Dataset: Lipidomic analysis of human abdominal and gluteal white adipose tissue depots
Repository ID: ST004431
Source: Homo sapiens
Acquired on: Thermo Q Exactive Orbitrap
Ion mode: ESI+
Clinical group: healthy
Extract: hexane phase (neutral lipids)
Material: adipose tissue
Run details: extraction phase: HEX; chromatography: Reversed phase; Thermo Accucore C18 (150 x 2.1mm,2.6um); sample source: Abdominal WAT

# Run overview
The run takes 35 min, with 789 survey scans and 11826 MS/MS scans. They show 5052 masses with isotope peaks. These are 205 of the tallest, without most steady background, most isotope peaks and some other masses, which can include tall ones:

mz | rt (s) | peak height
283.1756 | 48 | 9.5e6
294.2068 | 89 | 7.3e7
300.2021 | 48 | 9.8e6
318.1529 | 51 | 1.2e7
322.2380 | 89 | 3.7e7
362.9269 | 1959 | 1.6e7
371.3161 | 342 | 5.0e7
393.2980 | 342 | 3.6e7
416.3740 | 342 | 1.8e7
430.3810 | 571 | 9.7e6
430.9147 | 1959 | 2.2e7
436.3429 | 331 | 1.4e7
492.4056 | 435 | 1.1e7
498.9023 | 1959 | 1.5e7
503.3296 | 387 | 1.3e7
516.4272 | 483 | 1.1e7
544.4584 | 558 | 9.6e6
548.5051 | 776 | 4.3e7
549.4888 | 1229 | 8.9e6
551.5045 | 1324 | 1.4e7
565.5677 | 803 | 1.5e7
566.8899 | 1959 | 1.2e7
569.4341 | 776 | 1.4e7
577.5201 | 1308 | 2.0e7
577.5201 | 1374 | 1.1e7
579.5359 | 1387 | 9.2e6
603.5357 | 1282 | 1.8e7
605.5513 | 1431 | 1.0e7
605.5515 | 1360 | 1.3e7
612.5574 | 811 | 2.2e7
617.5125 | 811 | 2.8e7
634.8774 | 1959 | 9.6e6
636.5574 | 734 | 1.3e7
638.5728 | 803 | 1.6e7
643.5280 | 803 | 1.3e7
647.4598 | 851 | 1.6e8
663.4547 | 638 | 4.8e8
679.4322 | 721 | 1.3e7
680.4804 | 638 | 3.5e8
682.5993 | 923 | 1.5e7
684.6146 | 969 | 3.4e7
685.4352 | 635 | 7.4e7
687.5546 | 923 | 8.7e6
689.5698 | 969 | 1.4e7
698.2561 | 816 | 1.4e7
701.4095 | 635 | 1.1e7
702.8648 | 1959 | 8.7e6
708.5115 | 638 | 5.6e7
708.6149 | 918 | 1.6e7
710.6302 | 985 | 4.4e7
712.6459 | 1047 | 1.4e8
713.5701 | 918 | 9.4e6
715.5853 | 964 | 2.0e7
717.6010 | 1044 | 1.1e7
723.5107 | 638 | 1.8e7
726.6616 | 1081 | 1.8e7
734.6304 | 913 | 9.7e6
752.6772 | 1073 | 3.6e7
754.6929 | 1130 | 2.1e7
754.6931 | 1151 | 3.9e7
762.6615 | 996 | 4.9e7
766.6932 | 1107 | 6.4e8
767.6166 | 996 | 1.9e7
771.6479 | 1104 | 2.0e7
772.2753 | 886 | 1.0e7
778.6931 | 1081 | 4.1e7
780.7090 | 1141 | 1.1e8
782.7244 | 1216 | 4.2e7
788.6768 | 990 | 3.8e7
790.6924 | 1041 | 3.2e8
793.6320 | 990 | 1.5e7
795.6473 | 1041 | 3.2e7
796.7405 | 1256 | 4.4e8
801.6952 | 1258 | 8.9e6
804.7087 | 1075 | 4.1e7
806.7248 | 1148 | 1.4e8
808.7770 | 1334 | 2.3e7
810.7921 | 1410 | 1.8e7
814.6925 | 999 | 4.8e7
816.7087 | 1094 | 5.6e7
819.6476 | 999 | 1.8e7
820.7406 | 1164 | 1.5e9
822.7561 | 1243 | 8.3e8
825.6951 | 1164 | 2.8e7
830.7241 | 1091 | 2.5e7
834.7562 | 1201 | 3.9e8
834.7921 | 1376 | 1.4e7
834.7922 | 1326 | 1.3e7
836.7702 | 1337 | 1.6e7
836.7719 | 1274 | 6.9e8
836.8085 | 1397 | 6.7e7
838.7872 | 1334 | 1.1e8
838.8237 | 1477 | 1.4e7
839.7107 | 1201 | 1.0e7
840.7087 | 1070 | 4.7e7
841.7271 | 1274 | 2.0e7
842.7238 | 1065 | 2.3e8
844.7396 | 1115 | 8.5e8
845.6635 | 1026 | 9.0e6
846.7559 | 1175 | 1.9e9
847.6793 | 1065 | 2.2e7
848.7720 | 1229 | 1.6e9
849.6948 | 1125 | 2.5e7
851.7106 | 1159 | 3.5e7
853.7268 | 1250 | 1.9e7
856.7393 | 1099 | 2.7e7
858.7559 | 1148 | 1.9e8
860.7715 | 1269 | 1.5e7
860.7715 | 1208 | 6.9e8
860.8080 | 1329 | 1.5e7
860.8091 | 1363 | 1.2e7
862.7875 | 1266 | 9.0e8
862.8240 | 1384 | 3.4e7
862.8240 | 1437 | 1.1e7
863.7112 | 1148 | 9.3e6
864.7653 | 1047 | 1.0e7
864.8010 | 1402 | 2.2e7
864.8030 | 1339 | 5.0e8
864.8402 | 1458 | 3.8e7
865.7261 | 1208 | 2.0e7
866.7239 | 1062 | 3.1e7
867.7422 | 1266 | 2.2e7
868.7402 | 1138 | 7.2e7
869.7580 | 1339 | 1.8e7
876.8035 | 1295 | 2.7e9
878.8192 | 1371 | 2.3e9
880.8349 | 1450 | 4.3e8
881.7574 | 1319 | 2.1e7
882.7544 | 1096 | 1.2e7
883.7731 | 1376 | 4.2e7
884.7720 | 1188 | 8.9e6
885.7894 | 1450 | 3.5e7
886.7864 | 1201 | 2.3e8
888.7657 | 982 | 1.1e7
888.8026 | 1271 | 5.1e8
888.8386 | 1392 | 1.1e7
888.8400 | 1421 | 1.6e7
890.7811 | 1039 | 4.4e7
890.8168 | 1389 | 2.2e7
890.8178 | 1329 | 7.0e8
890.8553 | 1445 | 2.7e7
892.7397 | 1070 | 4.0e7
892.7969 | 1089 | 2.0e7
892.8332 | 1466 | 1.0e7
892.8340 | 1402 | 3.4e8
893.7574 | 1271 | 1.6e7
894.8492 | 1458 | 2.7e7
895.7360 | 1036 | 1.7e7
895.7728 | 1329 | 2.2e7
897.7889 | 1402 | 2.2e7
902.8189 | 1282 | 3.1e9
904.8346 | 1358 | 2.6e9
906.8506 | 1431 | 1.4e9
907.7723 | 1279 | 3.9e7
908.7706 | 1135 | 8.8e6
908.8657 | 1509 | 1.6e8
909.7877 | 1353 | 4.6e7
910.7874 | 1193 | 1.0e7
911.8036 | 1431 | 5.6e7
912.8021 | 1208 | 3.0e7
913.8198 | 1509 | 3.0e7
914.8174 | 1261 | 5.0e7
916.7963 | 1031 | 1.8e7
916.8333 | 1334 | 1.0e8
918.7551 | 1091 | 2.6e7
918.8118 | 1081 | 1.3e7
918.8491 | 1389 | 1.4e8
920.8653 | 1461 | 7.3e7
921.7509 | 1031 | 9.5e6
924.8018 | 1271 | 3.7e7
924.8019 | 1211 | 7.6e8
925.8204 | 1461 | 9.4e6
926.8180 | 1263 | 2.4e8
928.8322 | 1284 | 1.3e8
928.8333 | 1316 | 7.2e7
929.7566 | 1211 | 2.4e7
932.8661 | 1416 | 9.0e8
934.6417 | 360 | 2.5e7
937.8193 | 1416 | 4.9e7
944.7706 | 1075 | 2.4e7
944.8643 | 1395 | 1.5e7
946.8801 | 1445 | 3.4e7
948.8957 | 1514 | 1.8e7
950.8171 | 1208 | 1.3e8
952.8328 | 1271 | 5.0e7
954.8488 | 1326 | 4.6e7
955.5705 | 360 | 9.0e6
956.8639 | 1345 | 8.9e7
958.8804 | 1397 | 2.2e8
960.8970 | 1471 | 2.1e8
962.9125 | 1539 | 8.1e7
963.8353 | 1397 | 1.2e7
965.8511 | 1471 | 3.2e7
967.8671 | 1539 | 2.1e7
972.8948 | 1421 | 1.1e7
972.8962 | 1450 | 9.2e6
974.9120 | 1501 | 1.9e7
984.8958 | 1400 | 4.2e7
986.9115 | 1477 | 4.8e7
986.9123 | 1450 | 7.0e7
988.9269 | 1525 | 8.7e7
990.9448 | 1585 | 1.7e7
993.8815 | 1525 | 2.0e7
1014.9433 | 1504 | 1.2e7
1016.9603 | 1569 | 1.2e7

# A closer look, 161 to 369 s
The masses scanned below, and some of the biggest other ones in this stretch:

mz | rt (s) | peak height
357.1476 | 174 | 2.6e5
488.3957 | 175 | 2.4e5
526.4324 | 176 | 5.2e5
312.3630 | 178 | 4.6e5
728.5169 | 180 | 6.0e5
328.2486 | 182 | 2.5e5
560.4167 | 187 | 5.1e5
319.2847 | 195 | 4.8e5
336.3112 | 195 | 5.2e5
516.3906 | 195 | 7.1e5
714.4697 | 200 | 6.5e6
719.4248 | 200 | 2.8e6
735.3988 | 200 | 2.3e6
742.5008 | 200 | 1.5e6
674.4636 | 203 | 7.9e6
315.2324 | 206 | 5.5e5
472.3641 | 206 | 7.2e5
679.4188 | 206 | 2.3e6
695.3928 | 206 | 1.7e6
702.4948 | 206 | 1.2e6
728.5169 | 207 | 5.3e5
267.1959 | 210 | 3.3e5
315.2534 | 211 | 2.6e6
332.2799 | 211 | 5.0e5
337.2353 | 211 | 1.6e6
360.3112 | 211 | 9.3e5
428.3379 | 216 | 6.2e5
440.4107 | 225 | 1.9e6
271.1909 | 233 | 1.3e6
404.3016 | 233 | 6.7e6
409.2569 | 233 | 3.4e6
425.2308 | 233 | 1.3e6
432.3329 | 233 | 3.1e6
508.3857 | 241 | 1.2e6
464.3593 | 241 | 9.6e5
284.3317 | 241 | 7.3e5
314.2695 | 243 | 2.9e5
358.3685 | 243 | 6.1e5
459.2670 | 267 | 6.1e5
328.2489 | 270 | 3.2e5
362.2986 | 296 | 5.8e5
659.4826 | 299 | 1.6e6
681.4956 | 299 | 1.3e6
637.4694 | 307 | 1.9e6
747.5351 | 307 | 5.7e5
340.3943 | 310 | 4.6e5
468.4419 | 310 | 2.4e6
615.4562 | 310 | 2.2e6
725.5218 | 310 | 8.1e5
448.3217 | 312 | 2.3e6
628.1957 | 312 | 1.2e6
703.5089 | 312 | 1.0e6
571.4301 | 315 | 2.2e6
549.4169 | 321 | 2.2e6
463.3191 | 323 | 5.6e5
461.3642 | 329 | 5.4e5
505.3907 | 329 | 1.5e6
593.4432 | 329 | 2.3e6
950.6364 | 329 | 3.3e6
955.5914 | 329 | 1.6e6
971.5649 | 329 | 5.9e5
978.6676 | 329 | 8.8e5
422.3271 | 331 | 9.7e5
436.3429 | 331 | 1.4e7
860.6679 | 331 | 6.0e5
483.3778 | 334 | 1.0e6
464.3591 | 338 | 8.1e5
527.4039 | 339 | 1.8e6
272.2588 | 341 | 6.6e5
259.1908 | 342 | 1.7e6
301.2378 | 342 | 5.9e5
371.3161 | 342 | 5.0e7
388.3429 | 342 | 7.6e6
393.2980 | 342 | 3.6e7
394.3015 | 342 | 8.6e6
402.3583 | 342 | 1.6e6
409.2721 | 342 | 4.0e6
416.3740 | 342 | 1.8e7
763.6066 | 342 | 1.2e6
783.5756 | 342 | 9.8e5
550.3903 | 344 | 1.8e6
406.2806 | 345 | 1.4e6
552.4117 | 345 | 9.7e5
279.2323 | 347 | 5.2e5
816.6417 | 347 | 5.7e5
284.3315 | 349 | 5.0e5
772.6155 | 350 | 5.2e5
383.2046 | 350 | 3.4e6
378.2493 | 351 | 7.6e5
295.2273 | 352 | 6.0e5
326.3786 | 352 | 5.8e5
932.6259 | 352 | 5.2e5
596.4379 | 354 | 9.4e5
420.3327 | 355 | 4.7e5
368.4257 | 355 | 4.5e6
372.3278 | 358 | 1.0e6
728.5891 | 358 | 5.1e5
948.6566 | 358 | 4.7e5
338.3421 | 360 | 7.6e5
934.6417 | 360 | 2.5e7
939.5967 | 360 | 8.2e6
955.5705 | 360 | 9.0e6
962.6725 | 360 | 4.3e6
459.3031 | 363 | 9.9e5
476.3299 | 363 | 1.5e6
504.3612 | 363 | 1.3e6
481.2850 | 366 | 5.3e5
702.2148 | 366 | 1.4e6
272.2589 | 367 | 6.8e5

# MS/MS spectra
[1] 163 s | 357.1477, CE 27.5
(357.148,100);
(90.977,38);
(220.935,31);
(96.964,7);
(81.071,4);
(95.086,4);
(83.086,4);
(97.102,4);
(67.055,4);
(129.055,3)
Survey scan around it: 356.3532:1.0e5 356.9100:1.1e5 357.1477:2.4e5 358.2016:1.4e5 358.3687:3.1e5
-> Small ions: 129.055 C6H9O3+, 97.102 C7H13+, 95.086 C7H11+, 83.086 C6H11+, 81.071 C6H9+, 67.055 C5H7+. No formula scored well. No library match.

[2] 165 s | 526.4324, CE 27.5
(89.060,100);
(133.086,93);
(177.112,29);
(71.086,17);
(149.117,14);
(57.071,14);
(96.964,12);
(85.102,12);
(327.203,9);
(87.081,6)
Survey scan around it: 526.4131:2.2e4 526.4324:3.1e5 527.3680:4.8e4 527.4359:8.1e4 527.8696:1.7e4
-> [M+NH4]+ of C27H56O8; a weak lead is CCCCCCCCCCCCCOCCOCCOCCOCCOCCOCCOCCO or something close to it. Likely class: Organooxygen compounds.
Assigned peaks:
327.203 C14H31O8+
87.081 C5H11O+
85.102 C6H13+
71.086 C5H11+
57.071 C4H9+

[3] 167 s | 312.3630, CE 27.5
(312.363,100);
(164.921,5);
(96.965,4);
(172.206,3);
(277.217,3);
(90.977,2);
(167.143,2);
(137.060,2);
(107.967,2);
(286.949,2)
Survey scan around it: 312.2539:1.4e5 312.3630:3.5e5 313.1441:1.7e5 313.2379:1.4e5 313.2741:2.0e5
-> Best ion formula, uncertain: C21H46N+. This spectrum alone may not be enough to confirm it.

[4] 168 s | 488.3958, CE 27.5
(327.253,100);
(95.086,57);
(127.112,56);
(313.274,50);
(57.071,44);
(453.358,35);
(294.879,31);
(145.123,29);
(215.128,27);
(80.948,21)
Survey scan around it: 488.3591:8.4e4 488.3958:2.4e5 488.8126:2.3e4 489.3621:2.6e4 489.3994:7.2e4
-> The ion is C27H54NO6+.
Assigned peaks:
453.358 C27H49O5+
313.274 C19H37O3+
215.128 C11H19O4+
145.123 C8H17O2+
127.112 C8H15O+
95.086 C7H11+
57.071 C4H9+

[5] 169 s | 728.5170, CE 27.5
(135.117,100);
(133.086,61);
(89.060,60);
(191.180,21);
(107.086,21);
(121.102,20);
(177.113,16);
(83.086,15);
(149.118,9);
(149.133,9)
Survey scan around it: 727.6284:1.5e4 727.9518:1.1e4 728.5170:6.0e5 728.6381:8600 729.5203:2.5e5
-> Best ion formula, uncertain: C36H74NO13+. This spectrum alone may not be enough to confirm it.
Assigned peaks:
191.180 C14H23+
177.113 C8H17O4+
133.086 C6H13O3+
107.086 C8H11+
89.060 C4H9O2+
83.086 C6H11+
Chance of each structure for C36H70O13 [M+NH4]+:
CCCCCCCCCC(=O)OCCOCCOCCOCCOCCOCCOCCOCCOCCOCCOC(=O)CCCCC: 0.12
CCCCC(CC)C(=O)OCCOCCOCCOCCOCCOCCOCCOCCOCCOCCOC(=O)C(CC)CCCC: 0.08
CCCCCCCC(=O)OCCOCCOCCOCCOCCOCCOCCOCCOCCOCCOC(=O)C(CC)CCCC: 0.04
other: 0.76

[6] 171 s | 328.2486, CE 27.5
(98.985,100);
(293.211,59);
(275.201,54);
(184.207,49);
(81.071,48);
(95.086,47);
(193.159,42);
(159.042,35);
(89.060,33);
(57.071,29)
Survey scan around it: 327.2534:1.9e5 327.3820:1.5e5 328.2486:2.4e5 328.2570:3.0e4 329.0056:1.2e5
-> Best ion formula, uncertain: C18H34NO4+. The spectrum may be mixed.
Assigned peaks:
193.159 C13H21O+
184.207 C12H26N+
95.086 C7H11+
81.071 C6H9+
57.071 C4H9+

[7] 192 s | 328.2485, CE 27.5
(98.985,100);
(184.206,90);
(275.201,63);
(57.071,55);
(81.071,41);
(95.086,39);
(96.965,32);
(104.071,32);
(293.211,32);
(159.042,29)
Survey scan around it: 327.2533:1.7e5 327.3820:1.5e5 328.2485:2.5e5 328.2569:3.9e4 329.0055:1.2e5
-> The ion is C18H34NO4+. This scan alone may not settle the call. The spectrum may be mixed.
Assigned peaks:
275.201 C18H27O2+
184.206 C12H26N+
95.086 C7H11+
81.071 C6H9+
57.071 C4H9+

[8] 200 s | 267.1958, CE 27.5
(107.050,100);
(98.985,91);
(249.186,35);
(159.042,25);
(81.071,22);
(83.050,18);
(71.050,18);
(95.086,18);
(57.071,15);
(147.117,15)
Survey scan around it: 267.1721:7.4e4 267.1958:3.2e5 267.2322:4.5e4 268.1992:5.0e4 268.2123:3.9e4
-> Likely formula C16H26O3 ([M+H]+, ion C16H27O3+).
Assigned peaks:
249.186 C16H25O2+
147.117 C11H15+
107.050 C7H7O+
95.086 C7H11+
83.050 C5H7O+
81.071 C6H9+
71.050 C4H7O+
57.071 C4H9+

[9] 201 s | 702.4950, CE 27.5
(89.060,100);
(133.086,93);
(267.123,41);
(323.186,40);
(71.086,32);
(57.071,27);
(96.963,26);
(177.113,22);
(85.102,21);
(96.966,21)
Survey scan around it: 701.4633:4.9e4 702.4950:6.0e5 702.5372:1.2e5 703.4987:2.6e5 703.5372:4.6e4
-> Small ions: 133.086 C6H13O3+, 89.060 C4H9O2+, 85.102 C6H13+, 71.086 C5H11+. Possible markers: 133.086 (polyethylene glycol unit), 89.060 (polyethylene glycol unit). No formula scored well. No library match.

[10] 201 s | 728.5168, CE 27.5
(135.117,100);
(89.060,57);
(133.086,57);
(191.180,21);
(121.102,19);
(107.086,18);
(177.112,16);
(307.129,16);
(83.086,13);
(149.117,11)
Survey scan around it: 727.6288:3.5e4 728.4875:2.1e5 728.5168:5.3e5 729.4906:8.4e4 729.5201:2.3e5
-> Best ion formula, uncertain: C36H74NO13+. This spectrum alone may not be enough to confirm it.
Assigned peaks:
191.180 C14H23+
177.112 C8H17O4+
133.086 C6H13O3+
107.086 C8H11+
89.060 C4H9O2+
83.086 C6H11+
Chance of each structure for C36H70O13 [M+NH4]+:
CCCCCCCCCC(=O)OCCOCCOCCOCCOCCOCCOCCOCCOCCOCCOC(=O)CCCCC: 0.12
CCCCC(CC)C(=O)OCCOCCOCCOCCOCCOCCOCCOCCOCCOCCOC(=O)C(CC)CCCC: 0.08
CCCCCCCC(=O)OCCOCCOCCOCCOCCOCCOCCOCCOCCOCCOC(=O)C(CC)CCCC: 0.04
other: 0.76

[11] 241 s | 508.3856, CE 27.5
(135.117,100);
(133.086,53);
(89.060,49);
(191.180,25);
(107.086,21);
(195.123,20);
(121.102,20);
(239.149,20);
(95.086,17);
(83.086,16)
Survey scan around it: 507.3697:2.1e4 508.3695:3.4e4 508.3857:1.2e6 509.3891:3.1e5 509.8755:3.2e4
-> Likely formula C26H50O8 ([M+NH4]+, ion C26H54NO8+).
Assigned peaks:
239.149 C10H23O6+
195.123 C8H19O5+
191.180 C14H23+
133.086 C6H13O3+
107.086 C8H11+
95.086 C7H11+
89.060 C4H9O2+
83.086 C6H11+

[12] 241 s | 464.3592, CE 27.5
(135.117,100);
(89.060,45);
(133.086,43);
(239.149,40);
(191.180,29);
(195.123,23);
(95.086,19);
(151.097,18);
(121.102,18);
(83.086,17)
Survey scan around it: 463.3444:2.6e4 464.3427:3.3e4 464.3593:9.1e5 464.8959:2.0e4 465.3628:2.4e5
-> Best ion formula, uncertain: C24H50NO7+. This spectrum alone may not be enough to confirm it.
Assigned peaks:
239.149 C10H23O6+
195.123 C8H19O5+
191.180 C14H23+
151.097 C6H15O4+
95.086 C7H11+
83.086 C6H11+
Chance of each structure for C24H46O7 [M+NH4]+:
Tetraethylene glycol di(2-ethylhexanoate), CCCCC(CC)C(=O)OCCOCCOCCOCCOC(=O)C(CC)CCCC: 0.48
2-[2-[2-(2-octanoyloxyethoxy)ethoxy]ethoxy]ethyl octanoate, CCCCCCCC(=O)OCCOCCOCCOCCOC(=O)CCCCCCC: 0.03
other: 0.49

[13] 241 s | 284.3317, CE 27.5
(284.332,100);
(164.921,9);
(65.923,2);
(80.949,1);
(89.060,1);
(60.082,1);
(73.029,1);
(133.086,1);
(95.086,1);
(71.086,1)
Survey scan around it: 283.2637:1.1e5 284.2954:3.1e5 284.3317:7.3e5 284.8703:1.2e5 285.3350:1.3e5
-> Best ion formula, uncertain: C19H42N+.

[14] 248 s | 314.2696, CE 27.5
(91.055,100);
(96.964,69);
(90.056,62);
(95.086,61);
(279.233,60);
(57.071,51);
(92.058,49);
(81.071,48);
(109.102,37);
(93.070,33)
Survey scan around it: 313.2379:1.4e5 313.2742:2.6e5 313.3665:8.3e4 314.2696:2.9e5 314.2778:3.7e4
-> Best ion formula, uncertain: C18H36NO3+.
Assigned peaks:
279.233 C18H31O2+
109.102 C8H13+
95.086 C7H11+
93.070 C7H9+
91.055 C7H7+
90.056 C3H8NO2+
81.071 C6H9+
57.071 C4H9+
Chance of each structure for C18H35NO3 [M+H]+:
2-(pentadecanoylamino)propanoic acid, CCCCCCCCCCCCCCC(=O)NC(C)C(=O)O: 0.10
other: 0.90

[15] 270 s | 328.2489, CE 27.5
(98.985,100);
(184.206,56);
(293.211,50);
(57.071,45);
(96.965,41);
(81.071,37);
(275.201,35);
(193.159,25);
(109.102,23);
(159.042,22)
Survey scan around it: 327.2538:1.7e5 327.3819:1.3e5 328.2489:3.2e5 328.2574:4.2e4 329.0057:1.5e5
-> Best ion formula, uncertain: C18H34NO4+.
Assigned peaks:
293.211 C18H29O3+
193.159 C13H21O+
184.206 C12H26N+
109.102 C8H13+
81.071 C6H9+
57.071 C4H9+

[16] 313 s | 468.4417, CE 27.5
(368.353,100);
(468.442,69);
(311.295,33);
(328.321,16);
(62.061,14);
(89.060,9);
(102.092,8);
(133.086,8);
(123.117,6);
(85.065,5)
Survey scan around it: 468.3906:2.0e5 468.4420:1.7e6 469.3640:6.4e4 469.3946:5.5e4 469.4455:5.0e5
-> [M+H]+ of C29H57NO3; probably CCCCCCCCCCCCCCCCCC(=O)OCCN1C(C)(C)CC(O)CC1(C)C or a near isomer.
Assigned peaks:
468.442 precursor
368.353 C23H46NO2+
328.321 C20H42NO2+
102.092 C5H12NO+
85.065 C5H9O+
62.061 C2H8NO+

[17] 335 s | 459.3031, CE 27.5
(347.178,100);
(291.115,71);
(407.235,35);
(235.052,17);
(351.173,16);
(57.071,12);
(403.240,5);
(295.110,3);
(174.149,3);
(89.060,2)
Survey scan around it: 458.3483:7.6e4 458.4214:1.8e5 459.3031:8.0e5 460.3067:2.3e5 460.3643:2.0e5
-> Tentatively bis(2,4-ditert-butylphenyl) hydrogen phosphite, CC(C)(C)c1ccc(OP(O)Oc2ccc(C(C)(C)C)cc2C(C)(C)C)c(C(C)(C)C)c1 (C28H43O3P, [M+H]+).
Assigned peaks:
403.240 C24H36O3P+
347.178 C20H28O3P+
291.115 C16H20O3P+
235.052 C12H12O3P+
57.071 C4H9+
Chance of each structure for C28H43O3P [M+H]+:
bis(2,4-ditert-butylphenyl) hydrogen phosphite, CC(C)(C)c1ccc(OP(O)Oc2ccc(C(C)(C)C)cc2C(C)(C)C)c(C(C)(C)C)c1: 0.60
other: 0.40

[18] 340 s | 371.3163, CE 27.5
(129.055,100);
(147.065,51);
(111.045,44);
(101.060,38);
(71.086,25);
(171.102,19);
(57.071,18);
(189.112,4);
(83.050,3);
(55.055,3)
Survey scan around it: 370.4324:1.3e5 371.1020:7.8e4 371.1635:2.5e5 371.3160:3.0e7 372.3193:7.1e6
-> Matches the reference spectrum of Di(2-ethylhexyl) adipate. Formula C22H42O4, ion [M+H]+, structure CCCCC(CC)COC(=O)CCCCC(=O)OCC(CC)CCCC.
Assigned peaks:
147.065 C6H11O4+
129.055 C6H9O3+
111.045 C6H7O2+
101.060 C5H9O2+
83.050 C5H7O+
71.086 C5H11+
57.071 C4H9+ (piece *CCCC)
55.055 C4H7+

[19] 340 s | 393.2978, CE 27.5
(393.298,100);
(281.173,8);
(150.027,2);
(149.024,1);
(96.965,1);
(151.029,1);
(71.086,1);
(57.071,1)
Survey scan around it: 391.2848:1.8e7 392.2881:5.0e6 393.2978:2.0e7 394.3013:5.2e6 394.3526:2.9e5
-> Elutes with scan 18, and the two masses fit one molecule, C22H42O4, as [M+H]+ there and [M+Na]+ here. [M+Na]+ of Di(2-ethylhexyl) adipate (C22H42O4); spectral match. CCCCC(CC)COC(=O)CCCCC(=O)OCC(CC)CCCC.
Assigned peaks:
393.298 precursor
281.173 C14H26NaO4+
71.086 C5H11+
57.071 C4H9+ (piece *CCCC)

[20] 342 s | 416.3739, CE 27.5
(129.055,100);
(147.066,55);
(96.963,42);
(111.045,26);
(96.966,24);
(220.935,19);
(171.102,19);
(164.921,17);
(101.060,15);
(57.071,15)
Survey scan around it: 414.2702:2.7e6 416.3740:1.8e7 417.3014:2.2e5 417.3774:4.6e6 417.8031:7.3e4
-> Likely formula C24H46O4 ([M+NH4]+, ion C24H50NO4+).
Assigned peaks:
171.102 C9H15O3+
147.066 C6H11O4+
129.055 C6H9O3+
111.045 C6H7O2+
101.060 C5H9O2+
57.071 C4H9+
Chance of each structure for C24H46O4 [M+NH4]+:
1-O-pentadecyl 6-O-propan-2-yl hexanedioate, CCCCCCCCCCCCCCCOC(=O)CCCCC(=O)OC(C)C: 0.16
bis(2-ethylheptyl) hexanedioate, CCCCCC(CC)COC(=O)CCCCC(=O)OCC(CC)CCCCC (in silico): 0.03
other: 0.81

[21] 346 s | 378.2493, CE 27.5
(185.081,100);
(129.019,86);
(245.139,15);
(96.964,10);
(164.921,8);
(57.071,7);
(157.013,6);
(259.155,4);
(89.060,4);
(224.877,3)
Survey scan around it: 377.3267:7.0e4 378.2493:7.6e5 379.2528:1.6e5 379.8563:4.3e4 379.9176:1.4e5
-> [M+NH4]+ of C18H32O7, probably Tributyl citrate, CCCCOC(=O)CC(O)(CC(=O)OCCCC)C(=O)OCCCC.
Assigned peaks:
259.155 C13H23O5+
245.139 C12H21O5+ (piece *C(O)(CC(=O)OCCCC)C(=O)OCCCC)
185.081 C9H13O4+
157.013 C6H5O5+
129.019 C5H5O4+
57.071 C4H9+ (piece *CCCC)
Chance of each structure for C18H32O7 [M+NH4]+:
Tributyl citrate, CCCCOC(=O)CC(O)(CC(=O)OCCCC)C(=O)OCCCC: 0.72
tris(2-methylpropyl) 2-hydroxypropane-1,2,3-tricarboxylate, CC(C)COC(=O)CC(O)(CC(=O)OCC(C)C)C(=O)OCC(C)C: 0.05
dibutyl 2-(1-butylperoxyethenyl)-2-hydroxybutanedioate, C=C(OOCCCC)C(O)(CC(=O)OCCCC)C(=O)OCCCC: 0.03
other: 0.20

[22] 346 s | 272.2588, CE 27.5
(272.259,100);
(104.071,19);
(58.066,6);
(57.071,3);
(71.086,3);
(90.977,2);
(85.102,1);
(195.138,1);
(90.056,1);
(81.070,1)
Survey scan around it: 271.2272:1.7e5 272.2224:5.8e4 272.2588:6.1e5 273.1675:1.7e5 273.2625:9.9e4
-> [M+H]+ of C16H33NO2; a weak lead is 2-(Dodecyldimethylammonio)acetate, CCCCCCCCCCCC[N+](C)(C)CC(=O)[O-] or something close to it. Likely class: Carboxylic acids and derivatives.
Assigned peaks:
272.259 precursor
104.071 C4H10NO2+
90.056 C3H8NO2+
85.102 C6H13+
81.070 C6H9+
71.086 C5H11+
58.066 C3H8N+
57.071 C4H9+

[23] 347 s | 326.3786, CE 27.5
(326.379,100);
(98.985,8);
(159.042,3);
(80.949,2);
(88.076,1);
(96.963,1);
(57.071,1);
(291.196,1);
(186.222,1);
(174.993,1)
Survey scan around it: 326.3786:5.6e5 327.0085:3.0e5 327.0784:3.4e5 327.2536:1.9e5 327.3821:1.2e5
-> Best ion formula, uncertain: C22H48N+.

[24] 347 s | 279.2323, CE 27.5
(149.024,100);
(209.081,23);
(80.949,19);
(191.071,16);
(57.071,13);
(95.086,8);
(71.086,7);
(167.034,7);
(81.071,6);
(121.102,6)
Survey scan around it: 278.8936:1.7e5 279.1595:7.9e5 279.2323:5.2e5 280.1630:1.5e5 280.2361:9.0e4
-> The ion is C18H31O2+. This ion alone may not settle the call. Much of the strong signal is not assigned to this ion. The spectrum may be mixed.

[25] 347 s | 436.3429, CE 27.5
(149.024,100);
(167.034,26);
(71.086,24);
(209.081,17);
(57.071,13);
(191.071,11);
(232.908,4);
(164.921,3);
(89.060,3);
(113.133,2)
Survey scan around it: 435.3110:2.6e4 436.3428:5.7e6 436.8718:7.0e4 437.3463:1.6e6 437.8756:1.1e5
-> [M+NH4]+ of C26H42O4; a weak lead is Diisononyl phthalate, CC(C)CCCCCCOC(=O)c1ccccc1C(=O)OCCCCCCC(C)C or something close to it.
Assigned peaks:
209.081 C11H13O4+
191.071 C11H11O3+
167.034 C8H7O4+
149.024 C8H5O3+
71.086 C5H11+
57.071 C4H9+
Chance of each structure for C26H42O4 [M+NH4]+:
Diisononyl phthalate, CC(C)CCCCCCOC(=O)c1ccccc1C(=O)OCCCCCCC(C)C: 0.27
3-O-pentadecyl 1-O-propyl benzene-1,3-dicarboxylate, CCCCCCCCCCCCCCCOC(=O)c1cccc(C(=O)OCCC)c1: 0.03
Dinonyl phthalate, CCCCCCCCCOC(=O)c1ccccc1C(=O)OCCCCCCCCC: 0.03
Octyl decyl phthalate, CCCCCCCCCCOC(=O)c1ccccc1C(=O)OCCCCCCCC: 0.03
other: 0.64

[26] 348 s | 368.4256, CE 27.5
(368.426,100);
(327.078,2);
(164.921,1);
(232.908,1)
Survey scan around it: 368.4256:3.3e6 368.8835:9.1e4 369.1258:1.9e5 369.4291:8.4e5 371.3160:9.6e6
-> Best ion formula, uncertain: C25H54N+.

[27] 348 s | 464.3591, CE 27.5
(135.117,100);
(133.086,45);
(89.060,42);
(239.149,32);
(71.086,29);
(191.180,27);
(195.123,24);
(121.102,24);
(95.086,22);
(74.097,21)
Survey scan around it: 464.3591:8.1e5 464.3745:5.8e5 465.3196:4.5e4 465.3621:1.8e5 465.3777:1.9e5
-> Best ion formula, uncertain: C24H50NO7+. This spectrum alone may not be enough to confirm it.
Assigned peaks:
239.149 C10H23O6+
195.123 C8H19O5+
191.180 C14H23+
95.086 C7H11+
71.086 C5H11+

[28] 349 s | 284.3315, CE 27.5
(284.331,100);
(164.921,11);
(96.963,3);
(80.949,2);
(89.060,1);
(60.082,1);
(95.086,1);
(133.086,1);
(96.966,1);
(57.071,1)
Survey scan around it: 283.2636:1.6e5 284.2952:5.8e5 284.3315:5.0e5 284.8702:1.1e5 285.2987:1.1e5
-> Best ion formula, uncertain: C19H42N+. This spectrum alone may not be enough to confirm it. The spectrum may be mixed.

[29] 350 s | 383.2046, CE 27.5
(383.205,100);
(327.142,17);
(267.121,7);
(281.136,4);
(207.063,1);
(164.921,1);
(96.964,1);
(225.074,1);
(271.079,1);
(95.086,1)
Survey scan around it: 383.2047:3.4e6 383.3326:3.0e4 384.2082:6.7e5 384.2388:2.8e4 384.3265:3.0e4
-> The ion is C18H32NaO7+.

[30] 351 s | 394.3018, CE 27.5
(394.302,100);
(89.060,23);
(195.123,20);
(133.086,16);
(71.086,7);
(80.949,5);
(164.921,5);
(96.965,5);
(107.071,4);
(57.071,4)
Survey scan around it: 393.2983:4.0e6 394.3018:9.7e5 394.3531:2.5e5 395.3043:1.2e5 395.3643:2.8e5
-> Tentatively Di(2-ethylhexyl) adipate, CCCCC(CC)COC(=O)CCCCC(=O)OCC(CC)CCCC (C22H42O4, [M+Na]+). The selected precursor is its M+1 isotope peak.

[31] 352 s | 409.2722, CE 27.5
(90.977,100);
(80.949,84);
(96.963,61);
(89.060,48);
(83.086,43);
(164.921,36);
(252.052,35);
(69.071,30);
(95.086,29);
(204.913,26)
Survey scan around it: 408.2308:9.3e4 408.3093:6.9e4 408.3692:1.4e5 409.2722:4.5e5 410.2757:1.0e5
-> This mass peaks at the same time as that of scan 18, and together they fit one molecule, C22H42O4, as [M+H]+ there and [M+K]+ here. So this ion is probably C22H42KO4+.

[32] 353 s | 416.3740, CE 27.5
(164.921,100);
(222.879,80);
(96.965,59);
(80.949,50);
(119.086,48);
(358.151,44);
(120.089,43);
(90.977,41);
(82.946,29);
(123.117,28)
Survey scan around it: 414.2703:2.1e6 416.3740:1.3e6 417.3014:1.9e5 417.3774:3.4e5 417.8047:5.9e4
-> Best ion formula, uncertain: C24H50NO4+. Much of the strong signal is not assigned to this ion.

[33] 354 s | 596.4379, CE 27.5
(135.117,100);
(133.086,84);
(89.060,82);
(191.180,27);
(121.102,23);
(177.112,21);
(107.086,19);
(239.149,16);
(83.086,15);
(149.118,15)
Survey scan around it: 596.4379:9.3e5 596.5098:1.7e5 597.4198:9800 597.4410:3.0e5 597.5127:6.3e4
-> Best ion formula, uncertain: C30H62NO10+.
Assigned peaks:
239.149 C10H23O6+
191.180 C14H23+
177.112 C8H17O4+
133.086 C6H13O3+
107.086 C8H11+
89.060 C4H9O2+
83.086 C6H11+

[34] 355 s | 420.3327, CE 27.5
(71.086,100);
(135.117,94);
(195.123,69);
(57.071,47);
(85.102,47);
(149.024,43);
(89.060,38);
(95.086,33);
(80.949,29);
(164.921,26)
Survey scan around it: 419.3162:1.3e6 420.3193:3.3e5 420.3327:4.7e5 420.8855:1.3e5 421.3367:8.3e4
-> Tentatively Triethylene glycol bis(2-ethylhexanoate), CCCCC(CC)C(=O)OCCOCCOCCOC(=O)C(CC)CCCC (C22H42O6, [M+NH4]+). This spectrum alone may not be enough to confirm it. The spectrum may be mixed.
Assigned peaks:
195.123 C8H19O5+
95.086 C7H11+
85.102 C6H13+
71.086 C5H11+
57.071 C4H9+
Chance of each structure for C22H42O6 [M+NH4]+:
Triethylene glycol bis(2-ethylhexanoate), CCCCC(CC)C(=O)OCCOCCOCCOC(=O)C(CC)CCCC: 0.60
other: 0.40

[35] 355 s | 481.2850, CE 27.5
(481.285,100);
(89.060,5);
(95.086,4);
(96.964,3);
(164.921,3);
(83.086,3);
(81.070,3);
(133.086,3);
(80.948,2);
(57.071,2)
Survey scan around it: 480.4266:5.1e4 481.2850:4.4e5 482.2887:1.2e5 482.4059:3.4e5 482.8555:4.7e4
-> This mass peaks at the same time as that of scan 17, and the two masses fit one molecule, C28H43O3P, as [M+H]+ there and [M+Na]+ here. That would make the ion C28H43NaO3P+.

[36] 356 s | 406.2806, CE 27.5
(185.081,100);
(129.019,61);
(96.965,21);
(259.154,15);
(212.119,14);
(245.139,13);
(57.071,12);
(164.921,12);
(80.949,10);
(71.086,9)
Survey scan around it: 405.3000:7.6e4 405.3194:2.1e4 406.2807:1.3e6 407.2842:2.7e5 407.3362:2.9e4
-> [M+NH4]+ of C20H36O7; a weak lead is CCCCCCOC(=O)C(O)(CC(=O)OCCCC)CC(=O)OCCCC or something close to it.
Assigned peaks:
259.154 C13H23O5+
245.139 C12H21O5+
185.081 C9H13O4+
129.019 C5H5O4+
71.086 C5H11+
57.071 C4H9+
Chance of each structure for C20H36O7 [M+NH4]+:
CCCCCCOC(=O)C(O)(CC(=O)OCCCC)CC(=O)OCCCC: 0.41
CCCCCCOC(=O)CC(O)(CC(=O)OCCCC)C(=O)OCCCC (in silico): 0.07
other: 0.52

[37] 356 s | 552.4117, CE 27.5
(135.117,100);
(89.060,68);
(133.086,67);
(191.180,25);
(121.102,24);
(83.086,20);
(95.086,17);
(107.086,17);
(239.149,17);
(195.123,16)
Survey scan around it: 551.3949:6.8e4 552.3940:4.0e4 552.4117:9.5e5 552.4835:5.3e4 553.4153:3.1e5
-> Best ion formula, uncertain: C28H58NO9+.
Assigned peaks:
239.149 C10H23O6+
195.123 C8H19O5+
191.180 C14H23+
133.086 C6H13O3+
107.086 C8H11+
95.086 C7H11+
89.060 C4H9O2+
83.086 C6H11+

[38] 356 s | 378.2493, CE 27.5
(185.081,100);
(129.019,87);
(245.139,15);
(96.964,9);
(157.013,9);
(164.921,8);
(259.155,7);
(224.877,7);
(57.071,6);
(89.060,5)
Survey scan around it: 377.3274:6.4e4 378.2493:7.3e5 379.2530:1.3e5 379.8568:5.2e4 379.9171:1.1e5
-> [M+NH4]+ of C18H32O7, probably Tributyl citrate, CCCCOC(=O)CC(O)(CC(=O)OCCCC)C(=O)OCCCC.
Assigned peaks:
259.155 C13H23O5+
245.139 C12H21O5+ (piece *C(O)(CC(=O)OCCCC)C(=O)OCCCC)
185.081 C9H13O4+
157.013 C6H5O5+
129.019 C5H5O4+
89.060 C4H9O2+
57.071 C4H9+ (piece *CCCC)
Chance of each structure for C18H32O7 [M+NH4]+:
Tributyl citrate, CCCCOC(=O)CC(O)(CC(=O)OCCCC)C(=O)OCCCC: 0.72
tris(2-methylpropyl) 2-hydroxypropane-1,2,3-tricarboxylate, CC(C)COC(=O)CC(O)(CC(=O)OCC(C)C)C(=O)OCC(C)C: 0.05
dibutyl 2-(1-butylperoxyethenyl)-2-hydroxybutanedioate, C=C(OOCCCC)C(O)(CC(=O)OCCCC)C(=O)OCCCC: 0.03
other: 0.20

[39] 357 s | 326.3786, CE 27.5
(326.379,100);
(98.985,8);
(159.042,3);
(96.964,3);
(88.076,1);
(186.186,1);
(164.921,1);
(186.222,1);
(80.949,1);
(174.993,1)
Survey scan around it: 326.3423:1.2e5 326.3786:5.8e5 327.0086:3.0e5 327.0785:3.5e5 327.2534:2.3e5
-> Best ion formula, uncertain: C22H48N+.

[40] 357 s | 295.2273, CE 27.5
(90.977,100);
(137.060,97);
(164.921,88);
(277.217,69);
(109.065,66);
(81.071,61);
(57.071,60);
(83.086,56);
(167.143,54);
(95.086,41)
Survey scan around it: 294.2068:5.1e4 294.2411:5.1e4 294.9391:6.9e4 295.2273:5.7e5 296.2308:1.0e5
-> The ion is C18H31O3+.
Assigned peaks:
277.217 C18H29O2+
167.143 C11H19O+
137.060 C8H9O2+
109.065 C7H9O+
95.086 C7H11+
83.086 C6H11+
81.071 C6H9+
57.071 C4H9+

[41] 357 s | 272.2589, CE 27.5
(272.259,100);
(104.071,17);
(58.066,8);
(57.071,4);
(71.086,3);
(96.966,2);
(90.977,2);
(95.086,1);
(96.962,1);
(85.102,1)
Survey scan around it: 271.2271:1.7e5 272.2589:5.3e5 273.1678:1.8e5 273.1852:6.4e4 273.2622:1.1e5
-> [M+H]+ of C16H33NO2; a weak lead is 2-(Dodecyldimethylammonio)acetate, CCCCCCCCCCCC[N+](C)(C)CC(=O)[O-] or something close to it.
Assigned peaks:
272.259 precursor
104.071 C4H10NO2+
95.086 C7H11+
85.102 C6H13+
71.086 C5H11+
58.066 C3H8N+
57.071 C4H9+

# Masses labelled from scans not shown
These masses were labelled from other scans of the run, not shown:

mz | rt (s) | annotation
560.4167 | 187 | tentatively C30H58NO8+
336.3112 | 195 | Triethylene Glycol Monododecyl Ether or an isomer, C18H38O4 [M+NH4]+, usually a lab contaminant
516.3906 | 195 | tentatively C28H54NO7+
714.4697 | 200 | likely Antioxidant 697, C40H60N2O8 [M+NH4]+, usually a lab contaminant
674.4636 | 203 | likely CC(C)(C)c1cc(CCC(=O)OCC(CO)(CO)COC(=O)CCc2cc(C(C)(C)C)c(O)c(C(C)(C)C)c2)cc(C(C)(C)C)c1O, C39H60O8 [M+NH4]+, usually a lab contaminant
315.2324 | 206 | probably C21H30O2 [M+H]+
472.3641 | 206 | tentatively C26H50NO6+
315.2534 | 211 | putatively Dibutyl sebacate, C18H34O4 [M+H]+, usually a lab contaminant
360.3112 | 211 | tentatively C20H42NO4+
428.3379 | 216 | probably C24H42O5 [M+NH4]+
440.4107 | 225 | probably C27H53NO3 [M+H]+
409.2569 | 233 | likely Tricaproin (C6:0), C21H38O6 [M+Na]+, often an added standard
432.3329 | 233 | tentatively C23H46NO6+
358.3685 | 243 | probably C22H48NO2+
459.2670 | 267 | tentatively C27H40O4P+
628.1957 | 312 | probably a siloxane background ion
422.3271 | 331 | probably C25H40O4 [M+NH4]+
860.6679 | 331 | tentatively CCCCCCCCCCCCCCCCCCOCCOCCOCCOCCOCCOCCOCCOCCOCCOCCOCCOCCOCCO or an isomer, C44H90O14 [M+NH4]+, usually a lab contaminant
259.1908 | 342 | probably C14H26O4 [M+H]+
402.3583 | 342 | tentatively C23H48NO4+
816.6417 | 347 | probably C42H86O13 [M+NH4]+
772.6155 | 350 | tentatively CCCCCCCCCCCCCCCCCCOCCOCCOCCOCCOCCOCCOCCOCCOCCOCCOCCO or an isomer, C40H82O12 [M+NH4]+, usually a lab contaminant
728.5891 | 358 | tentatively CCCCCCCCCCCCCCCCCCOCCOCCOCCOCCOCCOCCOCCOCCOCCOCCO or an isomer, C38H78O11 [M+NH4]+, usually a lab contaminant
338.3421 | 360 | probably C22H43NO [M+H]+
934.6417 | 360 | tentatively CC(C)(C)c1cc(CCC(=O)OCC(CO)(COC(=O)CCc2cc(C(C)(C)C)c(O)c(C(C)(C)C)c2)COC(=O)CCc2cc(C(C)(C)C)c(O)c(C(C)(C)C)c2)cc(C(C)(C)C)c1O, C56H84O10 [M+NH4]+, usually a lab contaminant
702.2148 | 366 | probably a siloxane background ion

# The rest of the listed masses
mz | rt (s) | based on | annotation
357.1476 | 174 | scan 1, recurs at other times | no label (perhaps background, or a peak's tail)
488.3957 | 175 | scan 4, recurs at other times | C27H54NO6+ (perhaps background, or a peak's tail)
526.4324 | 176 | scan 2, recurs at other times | tentatively CCCCCCCCCCCCCOCCOCCOCCOCCOCCOCCOCCO or an isomer, C27H56O8 [M+NH4]+, usually a lab contaminant (perhaps background, or a peak's tail)
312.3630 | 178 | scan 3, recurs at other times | tentatively C21H46N+ (perhaps background, or a peak's tail)
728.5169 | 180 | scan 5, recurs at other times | tentatively C36H74NO13+ (perhaps background, or a peak's tail)
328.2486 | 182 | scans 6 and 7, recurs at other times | tentatively C18H34NO4+ (the spectrum may be mixed) (perhaps background, or a peak's tail)
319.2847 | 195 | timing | probably [M+H]+ of the molecule that gives 336.3112 (Triethylene Glycol Monododecyl Ether or an isomer), usually a lab contaminant
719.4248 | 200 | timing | probably [M+Na]+ of the molecule that gives 714.4697 (likely Antioxidant 697), usually a lab contaminant
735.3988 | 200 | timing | probably [M+K]+ of the molecule that gives 714.4697 (likely Antioxidant 697), usually a lab contaminant
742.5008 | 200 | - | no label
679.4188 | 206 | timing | probably [M+Na]+ of the molecule that gives 674.4636 (C39H60O8), usually a lab contaminant
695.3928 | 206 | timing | probably [M+K]+ of the molecule that gives 674.4636 (C39H60O8), usually a lab contaminant
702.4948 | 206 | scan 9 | no label
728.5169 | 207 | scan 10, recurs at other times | tentatively C36H74NO13+ (perhaps background, or a peak's tail)
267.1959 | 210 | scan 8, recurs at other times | probably C16H26O3 [M+H]+ (perhaps background, or a peak's tail)
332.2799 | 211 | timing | probably [M+NH4]+ of the molecule that gives 315.2534 (putatively Dibutyl sebacate), usually a lab contaminant
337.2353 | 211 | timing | probably [M+Na]+ of the molecule that gives 315.2534 (putatively Dibutyl sebacate), usually a lab contaminant
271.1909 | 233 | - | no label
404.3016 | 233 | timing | probably [M+NH4]+ of the molecule that gives 409.2569 (likely Tricaproin (C6:0)), often an added standard
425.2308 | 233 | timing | probably [M+K]+ of the molecule that gives 409.2569 (likely Tricaproin (C6:0)), often an added standard
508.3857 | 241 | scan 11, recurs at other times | probably C26H50O8 [M+NH4]+ (perhaps background, or a peak's tail)
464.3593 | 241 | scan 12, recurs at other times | tentatively C24H50NO7+ (perhaps background, or a peak's tail)
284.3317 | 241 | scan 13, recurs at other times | tentatively C19H42N+ (perhaps background, or a peak's tail)
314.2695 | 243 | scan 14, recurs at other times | tentatively C18H36NO3+ (perhaps background, or a peak's tail)
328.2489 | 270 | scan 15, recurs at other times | tentatively C18H34NO4+ (perhaps background, or a peak's tail)
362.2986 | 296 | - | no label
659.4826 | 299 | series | likely an ethoxylated polymer, one of a series 44.026 Da apart in neutral mass
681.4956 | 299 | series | likely an ethoxylated polymer, one of a series 44.026 Da apart in neutral mass
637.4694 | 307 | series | likely an ethoxylated polymer, one of a series 44.026 Da apart in neutral mass
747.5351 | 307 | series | likely an ethoxylated polymer, one of a series 44.026 Da apart in neutral mass
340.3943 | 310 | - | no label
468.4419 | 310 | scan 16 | likely CCCCCCCCCCCCCCCCCC(=O)OCCN1C(C)(C)CC(O)CC1(C)C or an isomer, C29H57NO3 [M+H]+, usually a lab contaminant
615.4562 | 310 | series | likely an ethoxylated polymer, one of a series 44.026 Da apart in neutral mass
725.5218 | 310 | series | likely an ethoxylated polymer, one of a series 44.026 Da apart in neutral mass
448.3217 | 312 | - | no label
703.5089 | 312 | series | likely an ethoxylated polymer, one of a series 44.026 Da apart in neutral mass
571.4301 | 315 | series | likely an ethoxylated polymer, one of a series 44.026 Da apart in neutral mass
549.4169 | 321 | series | likely an ethoxylated polymer, one of a series 44.026 Da apart in neutral mass
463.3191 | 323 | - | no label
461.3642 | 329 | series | likely an ethoxylated polymer, one of a series 44.026 Da apart in neutral mass
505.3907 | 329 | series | likely an ethoxylated polymer, one of a series 44.026 Da apart in neutral mass
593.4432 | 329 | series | likely an ethoxylated polymer, one of a series 44.026 Da apart in neutral mass
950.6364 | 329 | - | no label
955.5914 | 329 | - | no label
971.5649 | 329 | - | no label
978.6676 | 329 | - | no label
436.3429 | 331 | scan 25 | tentatively Diisononyl phthalate or an isomer, C26H42O4 [M+NH4]+, usually a lab contaminant
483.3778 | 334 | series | likely an ethoxylated polymer, one of a series 44.026 Da apart in neutral mass
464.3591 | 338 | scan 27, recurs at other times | tentatively C24H50NO7+ (perhaps background, or a peak's tail)
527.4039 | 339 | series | likely an ethoxylated polymer, one of a series 44.026 Da apart in neutral mass
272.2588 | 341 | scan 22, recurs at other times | tentatively 2-(Dodecyldimethylammonio)acetate or an isomer, C16H33NO2 [M+H]+, usually a lab contaminant (perhaps background, or a peak's tail)
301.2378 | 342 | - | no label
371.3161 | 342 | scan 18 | putatively Di(2-ethylhexyl) adipate, C22H42O4 [M+H]+, usually a lab contaminant
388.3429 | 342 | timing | probably [M+NH4]+ of the molecule that gives 371.3161 (putatively Di(2-ethylhexyl) adipate), usually a lab contaminant
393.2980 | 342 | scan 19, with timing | probably [M+Na]+ of the molecule that gives 371.3161 (putatively Di(2-ethylhexyl) adipate), usually a lab contaminant
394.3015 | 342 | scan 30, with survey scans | probably an isotope peak of 393.2980
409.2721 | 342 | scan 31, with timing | probably [M+K]+ of the molecule that gives 371.3161 (putatively Di(2-ethylhexyl) adipate), usually a lab contaminant
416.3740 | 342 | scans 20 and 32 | probably C24H46O4 [M+NH4]+
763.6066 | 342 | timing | probably [2M+Na]+ of the molecule that gives 371.3161 (putatively Di(2-ethylhexyl) adipate), usually a lab contaminant
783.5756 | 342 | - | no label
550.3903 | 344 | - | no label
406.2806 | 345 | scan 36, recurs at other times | tentatively CCCCCCOC(=O)C(O)(CC(=O)OCCCC)CC(=O)OCCCC or an isomer, C20H36O7 [M+NH4]+, usually a lab contaminant (perhaps background, or a peak's tail)
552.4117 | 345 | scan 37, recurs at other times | tentatively C28H58NO9+ (perhaps background, or a peak's tail)
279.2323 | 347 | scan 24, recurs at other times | probably C18H31O2+ (the spectrum may be mixed) (perhaps background, or a peak's tail)
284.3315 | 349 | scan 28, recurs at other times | tentatively C19H42N+ (the spectrum may be mixed) (perhaps background, or a peak's tail)
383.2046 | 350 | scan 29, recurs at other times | probably C18H32NaO7+ (perhaps background, or a peak's tail)
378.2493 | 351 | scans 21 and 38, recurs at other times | likely Tributyl citrate, C18H32O7 [M+NH4]+, usually a lab contaminant (perhaps background, or a peak's tail)
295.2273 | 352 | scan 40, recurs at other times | C18H31O3+ (perhaps background, or a peak's tail)
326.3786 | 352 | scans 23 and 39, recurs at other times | tentatively C22H48N+ (perhaps background, or a peak's tail)
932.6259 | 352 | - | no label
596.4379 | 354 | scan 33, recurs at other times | tentatively C30H62NO10+ (perhaps background, or a peak's tail)
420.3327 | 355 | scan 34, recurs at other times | tentatively Triethylene glycol bis(2-ethylhexanoate), C22H42O6 [M+NH4]+ (the spectrum may be mixed), usually a lab contaminant (perhaps background, or a peak's tail)
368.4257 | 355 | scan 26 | tentatively C25H54N+
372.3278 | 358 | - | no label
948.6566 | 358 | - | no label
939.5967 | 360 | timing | probably [M+Na]+ of the molecule that gives 934.6417 (C56H84O10), usually a lab contaminant
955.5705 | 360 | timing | probably [M+K]+ of the molecule that gives 934.6417 (C56H84O10), usually a lab contaminant
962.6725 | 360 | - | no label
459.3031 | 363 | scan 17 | tentatively bis(2,4-ditert-butylphenyl) hydrogen phosphite, C28H43O3P [M+H]+, usually a lab contaminant
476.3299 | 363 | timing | probably [M+NH4]+ of the molecule that gives 459.3031 (C28H43O3P), usually a lab contaminant
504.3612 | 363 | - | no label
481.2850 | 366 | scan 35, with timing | probably [M+Na]+ of the molecule that gives 459.3031 (C28H43O3P), usually a lab contaminant
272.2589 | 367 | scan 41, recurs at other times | tentatively 2-(Dodecyldimethylammonio)acetate or an isomer, C16H33NO2 [M+H]+, usually a lab contaminant (perhaps background, or a peak's tail)

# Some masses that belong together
- At 195 s, 2 masses probably come from one molecule, Triethylene Glycol Monododecyl Ether or an isomer (C18H38O4), usually a lab contaminant: 336.3112 [M+NH4]+ and 319.2847 [M+H]+.
- At 200 s, 3 masses probably come from one molecule, likely Antioxidant 697 (C40H60N2O8), usually a lab contaminant: 714.4697 [M+NH4]+, 719.4248 [M+Na]+ and 735.3988 [M+K]+.
- At 203 s, 3 masses probably come from one molecule, likely CC(C)(C)c1cc(CCC(=O)OCC(CO)(CO)COC(=O)CCc2cc(C(C)(C)C)c(O)c(C(C)(C)C)c2)cc(C(C)(C)C)c1O (C39H60O8), usually a lab contaminant: 674.4636 [M+NH4]+, 679.4188 [M+Na]+ and 695.3928 [M+K]+.
- At 211 s, 3 masses probably come from one molecule, putatively Dibutyl sebacate (C18H34O4), usually a lab contaminant: 315.2534 [M+H]+, 337.2353 [M+Na]+ and 332.2799 [M+NH4]+.
- At 233 s, 3 masses probably come from one molecule, likely Tricaproin (C6:0) (C21H38O6), often an added standard: 409.2569 [M+Na]+, 404.3016 [M+NH4]+ and 425.2308 [M+K]+.
- At 342 s, 5 masses probably come from one molecule, putatively Di(2-ethylhexyl) adipate (C22H42O4), usually a lab contaminant: 371.3161 [M+H]+, 393.2980 [M+Na]+, 388.3429 [M+NH4]+, 409.2721 [M+K]+ and 763.6066 [2M+Na]+.
- At 360 s, 3 masses probably come from one molecule, tentatively CC(C)(C)c1cc(CCC(=O)OCC(CO)(COC(=O)CCc2cc(C(C)(C)C)c(O)c(C(C)(C)C)c2)COC(=O)CCc2cc(C(C)(C)C)c(O)c(C(C)(C)C)c2)cc(C(C)(C)C)c1O (C56H84O10), usually a lab contaminant: 934.6417 [M+NH4]+, 939.5967 [M+Na]+ and 955.5705 [M+K]+.
- At 363 s, 3 masses probably come from one molecule, tentatively bis(2,4-ditert-butylphenyl) hydrogen phosphite (C28H43O3P), usually a lab contaminant: 459.3031 [M+H]+, 481.2850 [M+Na]+ and 476.3299 [M+NH4]+.